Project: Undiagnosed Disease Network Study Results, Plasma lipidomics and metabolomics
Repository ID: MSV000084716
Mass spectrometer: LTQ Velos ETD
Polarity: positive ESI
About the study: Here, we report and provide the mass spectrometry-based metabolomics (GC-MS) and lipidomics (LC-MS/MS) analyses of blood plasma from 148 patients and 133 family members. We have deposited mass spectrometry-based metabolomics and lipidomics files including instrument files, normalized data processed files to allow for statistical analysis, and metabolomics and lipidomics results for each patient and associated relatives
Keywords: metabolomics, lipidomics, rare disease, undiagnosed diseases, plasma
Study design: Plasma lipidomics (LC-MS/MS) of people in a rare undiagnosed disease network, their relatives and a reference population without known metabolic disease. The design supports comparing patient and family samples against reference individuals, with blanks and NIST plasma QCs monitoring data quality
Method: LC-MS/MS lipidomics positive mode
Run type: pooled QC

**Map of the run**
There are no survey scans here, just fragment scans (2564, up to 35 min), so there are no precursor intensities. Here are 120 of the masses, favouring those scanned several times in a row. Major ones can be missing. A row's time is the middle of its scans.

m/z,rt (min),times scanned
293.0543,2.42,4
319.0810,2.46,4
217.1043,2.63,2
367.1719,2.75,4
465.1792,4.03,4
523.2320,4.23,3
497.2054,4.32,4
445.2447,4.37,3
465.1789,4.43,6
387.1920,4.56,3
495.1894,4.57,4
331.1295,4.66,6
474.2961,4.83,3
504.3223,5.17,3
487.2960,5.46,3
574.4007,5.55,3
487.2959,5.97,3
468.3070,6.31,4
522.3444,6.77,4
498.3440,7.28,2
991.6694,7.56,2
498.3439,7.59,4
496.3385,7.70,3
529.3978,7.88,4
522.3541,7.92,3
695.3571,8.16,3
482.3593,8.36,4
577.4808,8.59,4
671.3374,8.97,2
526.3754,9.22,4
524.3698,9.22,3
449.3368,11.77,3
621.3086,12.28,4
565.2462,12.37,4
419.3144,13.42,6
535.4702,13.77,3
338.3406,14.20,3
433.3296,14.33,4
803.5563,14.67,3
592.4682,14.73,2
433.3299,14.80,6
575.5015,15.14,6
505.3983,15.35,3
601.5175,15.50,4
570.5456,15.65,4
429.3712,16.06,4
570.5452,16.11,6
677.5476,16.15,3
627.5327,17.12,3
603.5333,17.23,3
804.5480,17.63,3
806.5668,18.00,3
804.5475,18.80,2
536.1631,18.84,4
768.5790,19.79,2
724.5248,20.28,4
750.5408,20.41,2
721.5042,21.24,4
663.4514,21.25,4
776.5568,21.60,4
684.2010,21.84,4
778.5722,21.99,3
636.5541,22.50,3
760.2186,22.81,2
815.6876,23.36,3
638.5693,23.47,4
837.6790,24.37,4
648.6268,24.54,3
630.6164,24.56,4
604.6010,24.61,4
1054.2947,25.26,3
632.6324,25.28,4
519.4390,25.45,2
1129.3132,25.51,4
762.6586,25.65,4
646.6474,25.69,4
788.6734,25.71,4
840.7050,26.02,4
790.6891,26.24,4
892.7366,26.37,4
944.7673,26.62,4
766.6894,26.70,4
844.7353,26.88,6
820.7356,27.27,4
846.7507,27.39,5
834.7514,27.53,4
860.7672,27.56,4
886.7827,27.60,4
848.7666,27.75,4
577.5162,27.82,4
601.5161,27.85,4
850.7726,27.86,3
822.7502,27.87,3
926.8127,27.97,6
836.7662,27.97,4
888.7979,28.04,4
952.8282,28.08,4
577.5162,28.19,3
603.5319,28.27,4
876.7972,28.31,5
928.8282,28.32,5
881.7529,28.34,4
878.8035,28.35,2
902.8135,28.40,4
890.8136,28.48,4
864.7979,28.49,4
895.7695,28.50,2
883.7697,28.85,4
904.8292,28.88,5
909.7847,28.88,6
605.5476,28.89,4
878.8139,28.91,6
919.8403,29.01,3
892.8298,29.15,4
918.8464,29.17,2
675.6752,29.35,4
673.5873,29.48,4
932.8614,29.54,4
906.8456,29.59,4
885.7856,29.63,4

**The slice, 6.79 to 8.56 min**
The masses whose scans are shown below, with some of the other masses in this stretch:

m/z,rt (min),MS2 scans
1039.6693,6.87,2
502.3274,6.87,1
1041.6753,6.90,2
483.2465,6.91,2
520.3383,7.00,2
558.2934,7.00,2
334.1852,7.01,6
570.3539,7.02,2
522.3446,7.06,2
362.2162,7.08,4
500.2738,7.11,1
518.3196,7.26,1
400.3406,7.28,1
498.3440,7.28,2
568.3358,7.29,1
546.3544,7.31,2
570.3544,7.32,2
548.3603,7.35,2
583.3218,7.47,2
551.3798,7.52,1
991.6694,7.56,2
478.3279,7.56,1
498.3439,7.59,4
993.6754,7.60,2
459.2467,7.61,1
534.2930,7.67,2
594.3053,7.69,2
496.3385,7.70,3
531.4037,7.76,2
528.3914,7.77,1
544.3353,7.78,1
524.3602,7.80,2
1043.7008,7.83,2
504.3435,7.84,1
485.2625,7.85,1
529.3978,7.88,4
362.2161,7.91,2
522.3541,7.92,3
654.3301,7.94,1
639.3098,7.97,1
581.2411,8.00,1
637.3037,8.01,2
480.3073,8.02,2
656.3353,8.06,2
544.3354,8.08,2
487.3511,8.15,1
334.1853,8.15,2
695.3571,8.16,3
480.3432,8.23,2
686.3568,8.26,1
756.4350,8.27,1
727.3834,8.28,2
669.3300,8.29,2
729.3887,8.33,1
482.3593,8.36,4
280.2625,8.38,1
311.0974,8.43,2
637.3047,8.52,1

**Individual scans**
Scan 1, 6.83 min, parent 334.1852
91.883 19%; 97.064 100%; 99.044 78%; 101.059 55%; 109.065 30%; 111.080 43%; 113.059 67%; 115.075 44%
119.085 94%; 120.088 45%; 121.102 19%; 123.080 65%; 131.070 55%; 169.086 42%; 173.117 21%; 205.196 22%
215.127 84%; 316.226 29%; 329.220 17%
Ion C15H28NO7+, likely [M+NH4]+ of C15H24O7; structure open. This scan alone may not settle the call.
Peak formulas, by exact mass:
- 97.064: C6H9O+
- 99.044: C5H7O2+
- 101.059: C5H9O2+
- 109.065: C7H9O+
- 111.080: C7H11O+
- 113.059: C6H9O2+
- 115.075: C6H11O2+
- 119.085: C9H11+
- 123.080: C8H11O+
- 131.070: C6H11O3+
- 169.086: C9H13O3+
- 173.117: C9H17O3+
- 215.127: C11H19O4+

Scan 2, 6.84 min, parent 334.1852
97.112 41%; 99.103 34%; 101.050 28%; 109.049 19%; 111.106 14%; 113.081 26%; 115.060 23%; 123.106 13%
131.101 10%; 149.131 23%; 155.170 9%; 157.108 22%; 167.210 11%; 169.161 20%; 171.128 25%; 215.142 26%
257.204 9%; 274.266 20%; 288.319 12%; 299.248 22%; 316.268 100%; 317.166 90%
Composition C15H28NO7+; not identified further. This scan alone may not settle the call.

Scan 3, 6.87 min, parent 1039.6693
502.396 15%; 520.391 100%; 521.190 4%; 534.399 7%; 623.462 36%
Tentative composition C52H101N2O14P2+. This scan alone may not settle the call. Some main peaks are unassigned, so the spectrum may be mixed.

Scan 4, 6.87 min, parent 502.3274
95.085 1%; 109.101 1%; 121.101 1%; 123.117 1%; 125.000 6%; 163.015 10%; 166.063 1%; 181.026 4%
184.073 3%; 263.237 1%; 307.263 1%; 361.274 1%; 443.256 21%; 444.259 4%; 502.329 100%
Likely the lipid LPC O-18:4 (C26H48NO6P, [M+H]+).
Peak formulas, by exact mass:
- 95.085: C7H11+
- 125.000: C2H6O4P+
- 163.015: C5H8O4P+
- 181.026: C5H10O5P+
- 184.073: C5H15NO4P+
- 263.237: C18H31O+
- 307.263: C20H35O2+
- 361.274: C23H37O3+
- 443.256: C23H40O6P+ (C3H9N lost)
- 502.329: C26H49NO6P+ (precursor)

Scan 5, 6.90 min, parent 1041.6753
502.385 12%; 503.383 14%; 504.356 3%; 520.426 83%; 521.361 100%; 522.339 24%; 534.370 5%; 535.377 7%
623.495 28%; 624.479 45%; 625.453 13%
Tentative composition C52H101N2O14P2+. The selected precursor is its M+2 isotope peak.

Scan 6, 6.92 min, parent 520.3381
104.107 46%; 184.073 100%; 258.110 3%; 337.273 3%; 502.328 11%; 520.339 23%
Fragments are those of a lysophosphatidylcholine. Mass fits LPC 18:2, C26H50NO7P, as [M+H]+.
Peak formulas, by exact mass:
- 104.107: C5H14NO+
- 184.073: C5H15NO4P+
- 502.328: C26H49NO6P+ (H2O lost)
- 520.339: C26H51NO7P+ (precursor)

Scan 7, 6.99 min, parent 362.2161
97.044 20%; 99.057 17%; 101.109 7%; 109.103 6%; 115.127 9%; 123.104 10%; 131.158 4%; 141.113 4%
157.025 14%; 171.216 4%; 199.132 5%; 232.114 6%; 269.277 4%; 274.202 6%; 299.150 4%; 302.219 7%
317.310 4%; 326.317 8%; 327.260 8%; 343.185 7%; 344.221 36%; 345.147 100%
Composition C17H32NO7+; not identified further. This scan alone may not settle the call. Some main peaks are unassigned, so the spectrum may be mixed.

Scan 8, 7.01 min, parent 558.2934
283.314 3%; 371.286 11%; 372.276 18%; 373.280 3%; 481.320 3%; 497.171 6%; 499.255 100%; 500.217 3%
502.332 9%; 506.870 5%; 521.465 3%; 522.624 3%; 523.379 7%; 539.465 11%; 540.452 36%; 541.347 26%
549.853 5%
Comes out with scan 6, and the two masses fit one molecule, C26H50NO7P, as [M+H]+ there and [M+K]+ here. The ion is then C26H50KNO7P+.

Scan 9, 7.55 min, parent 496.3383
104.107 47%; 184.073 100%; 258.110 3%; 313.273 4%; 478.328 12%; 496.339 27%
lysophosphatidylcholine; LPC 16:0; C24H50NO7P; [M+H]+. The spectrum gives chain length, not branching or attachment site.
Peak formulas, by exact mass:
- 104.107: C5H14NO+
- 184.073: C5H15NO4P+
- 478.328: C24H49NO6P+ (H2O lost)
- 496.339: C24H51NO7P+ (precursor)

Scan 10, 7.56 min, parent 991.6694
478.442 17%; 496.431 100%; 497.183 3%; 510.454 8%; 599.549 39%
Composition C48H101N2O14P2+; not identified further. This scan alone may not settle the call.
Peak formulas, by exact mass:
- 599.549: C37H76O3P+

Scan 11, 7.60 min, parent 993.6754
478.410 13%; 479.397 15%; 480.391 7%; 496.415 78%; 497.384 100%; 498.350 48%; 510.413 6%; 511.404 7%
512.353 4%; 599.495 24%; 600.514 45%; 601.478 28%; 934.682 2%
Tentative composition C48H101N2O14P2+. The selected precursor is its M+2 isotope peak.

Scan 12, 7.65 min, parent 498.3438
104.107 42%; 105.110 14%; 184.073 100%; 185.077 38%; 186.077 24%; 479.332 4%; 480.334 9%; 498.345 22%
Tentative composition C24H51NO7P+. The selected precursor is its M+2 isotope peak.

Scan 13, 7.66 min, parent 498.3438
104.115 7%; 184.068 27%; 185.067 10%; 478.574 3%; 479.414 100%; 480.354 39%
Tentative composition C24H51NO7P+. The selected precursor is its M+2 isotope peak.

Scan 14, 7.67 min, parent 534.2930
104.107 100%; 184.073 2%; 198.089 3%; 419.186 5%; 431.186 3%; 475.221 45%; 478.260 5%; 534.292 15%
Elutes with scan 9, and the two masses fit one molecule, C24H50NO7P, as [M+H]+ there and [M+K]+ here. A weak lead: LPC 16:0, C24H50NO7P, [M+K]+.
Peak formulas, by exact mass:
- 104.107: C5H14NO+
- 475.221: C21H41KO7P+ (C3H9N lost)
- 534.292: C24H50KNO7P+ (precursor)

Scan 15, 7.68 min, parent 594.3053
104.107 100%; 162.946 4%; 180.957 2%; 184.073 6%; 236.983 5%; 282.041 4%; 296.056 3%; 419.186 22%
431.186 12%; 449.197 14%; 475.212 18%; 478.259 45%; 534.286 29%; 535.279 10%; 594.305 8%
Mass differences fit C2H4O2 to 534.286. Low-mass fragments fit 104.107 C5H14NO+. Possible markers: 104.107 (choline).

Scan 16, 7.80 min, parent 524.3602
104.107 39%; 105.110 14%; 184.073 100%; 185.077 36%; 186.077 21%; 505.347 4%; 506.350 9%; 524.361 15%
Composition C26H53NO7P+; not identified further. The selected precursor is its M+2 isotope peak.

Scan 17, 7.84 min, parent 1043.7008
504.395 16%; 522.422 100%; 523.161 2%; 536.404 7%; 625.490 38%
Tentative composition C52H105N2O14P2+. This scan alone may not settle the call. Some main peaks are unassigned, so the spectrum may be mixed.

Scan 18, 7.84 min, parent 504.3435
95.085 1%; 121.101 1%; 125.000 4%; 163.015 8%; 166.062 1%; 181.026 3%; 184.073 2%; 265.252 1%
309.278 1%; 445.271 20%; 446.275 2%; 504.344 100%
Lipid LPC O-18:3 (C26H50NO6P, [M+H]+); chains and positions are not fixed.
Peak formulas, by exact mass:
- 125.000: C2H6O4P+
- 163.015: C5H8O4P+
- 181.026: C5H10O5P+
- 184.073: C5H15NO4P+
- 265.252: C18H33O+
- 309.278: C20H37O2+
- 445.271: C23H42O6P+ (C3H9N lost)
- 504.344: C26H51NO6P+ (precursor)

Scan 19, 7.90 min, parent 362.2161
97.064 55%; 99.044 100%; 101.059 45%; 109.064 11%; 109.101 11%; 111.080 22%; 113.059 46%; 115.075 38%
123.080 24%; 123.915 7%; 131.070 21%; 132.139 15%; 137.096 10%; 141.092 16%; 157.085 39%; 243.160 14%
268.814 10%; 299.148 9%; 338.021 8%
Ion C17H32NO7+, likely [M+NH4]+ of C17H28O7; structure open.
Peak formulas, by exact mass:
- 97.064: C6H9O+
- 99.044: C5H7O2+
- 101.059: C5H9O2+
- 109.064: C7H9O+
- 109.101: C8H13+
- 111.080: C7H11O+
- 113.059: C6H9O2+
- 115.075: C6H11O2+
- 123.080: C8H11O+
- 131.070: C6H11O3+
- 137.096: C9H13O+
- 141.092: C8H13O2+
- 157.085: C8H13O3+
- 299.148: C15H23O6+

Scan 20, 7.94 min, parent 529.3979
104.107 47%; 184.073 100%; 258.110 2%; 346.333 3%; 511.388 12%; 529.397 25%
Mass differences fit H2O to 511.388. Tentative formulas, best first: C32H53N2O4+ 0.84; C25H58N2O7P+ 0.16. If right, neutral C32H52N2O4, [M+H]+. If C32H53N2O4+: fragment formulas: 511.388 C32H51N2O3+, 104.107 C5H14NO+.

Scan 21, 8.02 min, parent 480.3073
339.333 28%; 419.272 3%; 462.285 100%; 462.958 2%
Tentative composition C23H47NO7P+. Some main peaks are unassigned, so the spectrum may be mixed.

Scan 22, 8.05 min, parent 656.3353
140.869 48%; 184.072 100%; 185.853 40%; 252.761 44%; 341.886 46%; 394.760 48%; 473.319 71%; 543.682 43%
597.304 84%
Tentative composition C33H54NO8P2+. The selected precursor is its M+2 isotope peak.

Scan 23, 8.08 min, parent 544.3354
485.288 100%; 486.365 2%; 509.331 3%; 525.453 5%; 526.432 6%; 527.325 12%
Composition C26H52NNaO7P+; not identified further. This scan alone may not settle the call.

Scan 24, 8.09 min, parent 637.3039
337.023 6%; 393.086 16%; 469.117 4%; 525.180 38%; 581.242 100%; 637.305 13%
Tentative composition C33H51O8P2+. Another ion of the same compound would help confirm this.
Peak formulas, by exact mass:
- 337.023: C11H15O8P2+
- 393.086: C15H23O8P2+
- 469.117: C21H27O8P2+
- 525.180: C25H35O8P2+
- 581.242: C29H43O8P2+ (C4H8 lost)
- 637.305: C33H51O8P2+ (precursor)

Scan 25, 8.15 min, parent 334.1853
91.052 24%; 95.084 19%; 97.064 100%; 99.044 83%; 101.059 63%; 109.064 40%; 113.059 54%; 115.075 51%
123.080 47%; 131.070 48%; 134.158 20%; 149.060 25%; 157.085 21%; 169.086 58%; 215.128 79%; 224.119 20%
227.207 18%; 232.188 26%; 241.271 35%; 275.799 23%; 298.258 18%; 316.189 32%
Ion C15H28NO7+, likely [M+NH4]+ of C15H24O7; structure open. This scan alone may not settle the call.
Peak formulas, by exact mass:
- 95.084: C7H11+
- 97.064: C6H9O+
- 99.044: C5H7O2+
- 101.059: C5H9O2+
- 109.064: C7H9O+
- 113.059: C6H9O2+
- 115.075: C6H11O2+
- 123.080: C8H11O+
- 131.070: C6H11O3+
- 149.060: C9H9O2+
- 157.085: C8H13O3+
- 169.086: C9H13O3+
- 215.128: C11H19O4+

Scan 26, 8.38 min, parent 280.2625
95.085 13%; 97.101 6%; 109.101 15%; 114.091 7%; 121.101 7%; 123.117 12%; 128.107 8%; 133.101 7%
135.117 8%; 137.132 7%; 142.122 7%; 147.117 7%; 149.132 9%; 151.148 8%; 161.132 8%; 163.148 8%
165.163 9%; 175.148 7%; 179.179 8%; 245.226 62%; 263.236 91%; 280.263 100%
Composition C18H34NO+; not identified further.
Peak formulas, by exact mass:
- 95.085: C7H11+
- 97.101: C7H13+
- 109.101: C8H13+
- 114.091: C6H12NO+
- 121.101: C9H13+
- 123.117: C9H15+
- 128.107: C7H14NO+
- 133.101: C10H13+
- 135.117: C10H15+
- 137.132: C10H17+
- 142.122: C8H16NO+
- 147.117: C11H15+
- 149.132: C11H17+
- 151.148: C11H19+
- 163.148: C12H19+
- 165.163: C12H21+
- 179.179: C13H23+
- 245.226: C18H29+ (H2O + NH3 lost)
- 263.236: C18H31O+ (NH3 lost)
- 280.263: C18H34NO+ (precursor)

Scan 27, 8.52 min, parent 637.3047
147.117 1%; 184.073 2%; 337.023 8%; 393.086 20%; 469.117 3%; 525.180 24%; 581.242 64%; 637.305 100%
Best formula C29H48O15 as [M+H]+; not identified further.
Peak formulas, by exact mass:
- 393.086: C11H21O15+
- 469.117: C17H25O15+
- 525.180: C21H33O15+
- 581.242: C25H41O15+ (C4H8 lost)
- 637.305: C29H49O15+ (precursor)

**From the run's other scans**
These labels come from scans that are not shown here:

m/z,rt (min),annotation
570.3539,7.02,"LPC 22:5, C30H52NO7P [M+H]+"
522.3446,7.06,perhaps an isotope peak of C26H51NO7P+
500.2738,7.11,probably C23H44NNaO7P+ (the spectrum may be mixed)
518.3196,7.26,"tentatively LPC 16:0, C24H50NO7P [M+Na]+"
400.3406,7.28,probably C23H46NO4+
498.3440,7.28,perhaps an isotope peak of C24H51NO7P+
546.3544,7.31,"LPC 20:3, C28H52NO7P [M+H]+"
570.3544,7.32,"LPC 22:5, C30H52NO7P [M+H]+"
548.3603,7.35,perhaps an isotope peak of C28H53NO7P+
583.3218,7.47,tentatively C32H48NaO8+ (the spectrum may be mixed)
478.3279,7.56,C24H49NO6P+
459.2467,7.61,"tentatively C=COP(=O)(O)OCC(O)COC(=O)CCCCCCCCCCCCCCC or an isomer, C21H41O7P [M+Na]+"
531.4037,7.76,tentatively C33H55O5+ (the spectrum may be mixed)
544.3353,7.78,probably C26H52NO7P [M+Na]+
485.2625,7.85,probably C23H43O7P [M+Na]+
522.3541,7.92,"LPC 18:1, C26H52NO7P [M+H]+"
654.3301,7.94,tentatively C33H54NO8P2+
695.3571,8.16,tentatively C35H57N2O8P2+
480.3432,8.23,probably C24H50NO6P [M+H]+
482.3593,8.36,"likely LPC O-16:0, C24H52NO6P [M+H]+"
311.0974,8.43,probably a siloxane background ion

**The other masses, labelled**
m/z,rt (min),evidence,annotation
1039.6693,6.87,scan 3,tentatively C52H101N2O14P2+ (the spectrum may be mixed)
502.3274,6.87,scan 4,"likely LPC O-18:4, C26H48NO6P [M+H]+"
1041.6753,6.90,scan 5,perhaps an isotope peak of C52H101N2O14P2+
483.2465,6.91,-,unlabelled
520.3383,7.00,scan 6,"LPC 18:2, C26H50NO7P [M+H]+"
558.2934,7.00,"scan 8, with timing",probably [M+K]+ of the molecule that gives 520.3383 (LPC 18:2)
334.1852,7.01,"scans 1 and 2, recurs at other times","probably C15H24O7 [M+NH4]+ (perhaps background, or a peak's tail)"
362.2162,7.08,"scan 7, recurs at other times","probably C17H32NO7+ (the spectrum may be mixed) (perhaps background, or a peak's tail)"
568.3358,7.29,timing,probably [M+Na]+ of the molecule that gives 546.3544 (LPC 20:3)
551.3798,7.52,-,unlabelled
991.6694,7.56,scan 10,probably C48H101N2O14P2+
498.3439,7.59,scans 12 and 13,perhaps an isotope peak of C24H51NO7P+
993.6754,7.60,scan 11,perhaps an isotope peak of C48H101N2O14P2+
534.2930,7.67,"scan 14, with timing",probably [M+K]+ of the molecule that gives 496.3385 (LPC 16:0)
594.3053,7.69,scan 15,unlabelled
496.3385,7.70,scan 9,"LPC 16:0, C24H50NO7P [M+H]+"
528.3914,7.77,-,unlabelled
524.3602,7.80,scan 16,perhaps an isotope peak of C26H53NO7P+
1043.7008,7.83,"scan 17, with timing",probably [2M+H]+ of the molecule that gives 544.3353 (C26H52NO7P)
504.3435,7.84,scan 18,"LPC O-18:3, C26H50NO6P [M+H]+"
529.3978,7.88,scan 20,unlabelled
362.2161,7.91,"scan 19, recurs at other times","probably C17H28O7 [M+NH4]+ (perhaps background, or a peak's tail)"
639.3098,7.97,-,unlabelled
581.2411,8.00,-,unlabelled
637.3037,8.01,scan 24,tentatively C33H51O8P2+
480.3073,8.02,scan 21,tentatively C23H47NO7P+ (the spectrum may be mixed)
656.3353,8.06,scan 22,perhaps an isotope peak of C33H54NO8P2+
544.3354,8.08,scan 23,probably C26H52NNaO7P+
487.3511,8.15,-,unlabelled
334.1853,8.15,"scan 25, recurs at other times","probably C15H24O7 [M+NH4]+ (perhaps background, or a peak's tail)"
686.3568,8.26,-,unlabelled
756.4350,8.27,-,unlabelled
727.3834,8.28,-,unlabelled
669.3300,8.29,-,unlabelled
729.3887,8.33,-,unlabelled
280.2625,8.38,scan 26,C18H34NO+
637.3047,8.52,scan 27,probably C29H48O15 [M+H]+

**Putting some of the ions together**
- At 7.00 min, 2 masses probably come from one molecule, LPC 18:2 (C26H50NO7P): 520.3383 [M+H]+ and 558.2934 [M+K]+.
- At 7.31 min, 2 masses probably come from one molecule, LPC 20:3 (C28H52NO7P): 546.3544 [M+H]+ and 568.3358 [M+Na]+.
- At 7.70 min, 2 masses probably come from one molecule, LPC 16:0 (C24H50NO7P): 496.3385 [M+H]+ and 534.2930 [M+K]+.
- At 7.78 min, 2 masses probably come from one molecule, C26H52NO7P: 544.3353 [M+Na]+ and 1043.7008 [2M+H]+.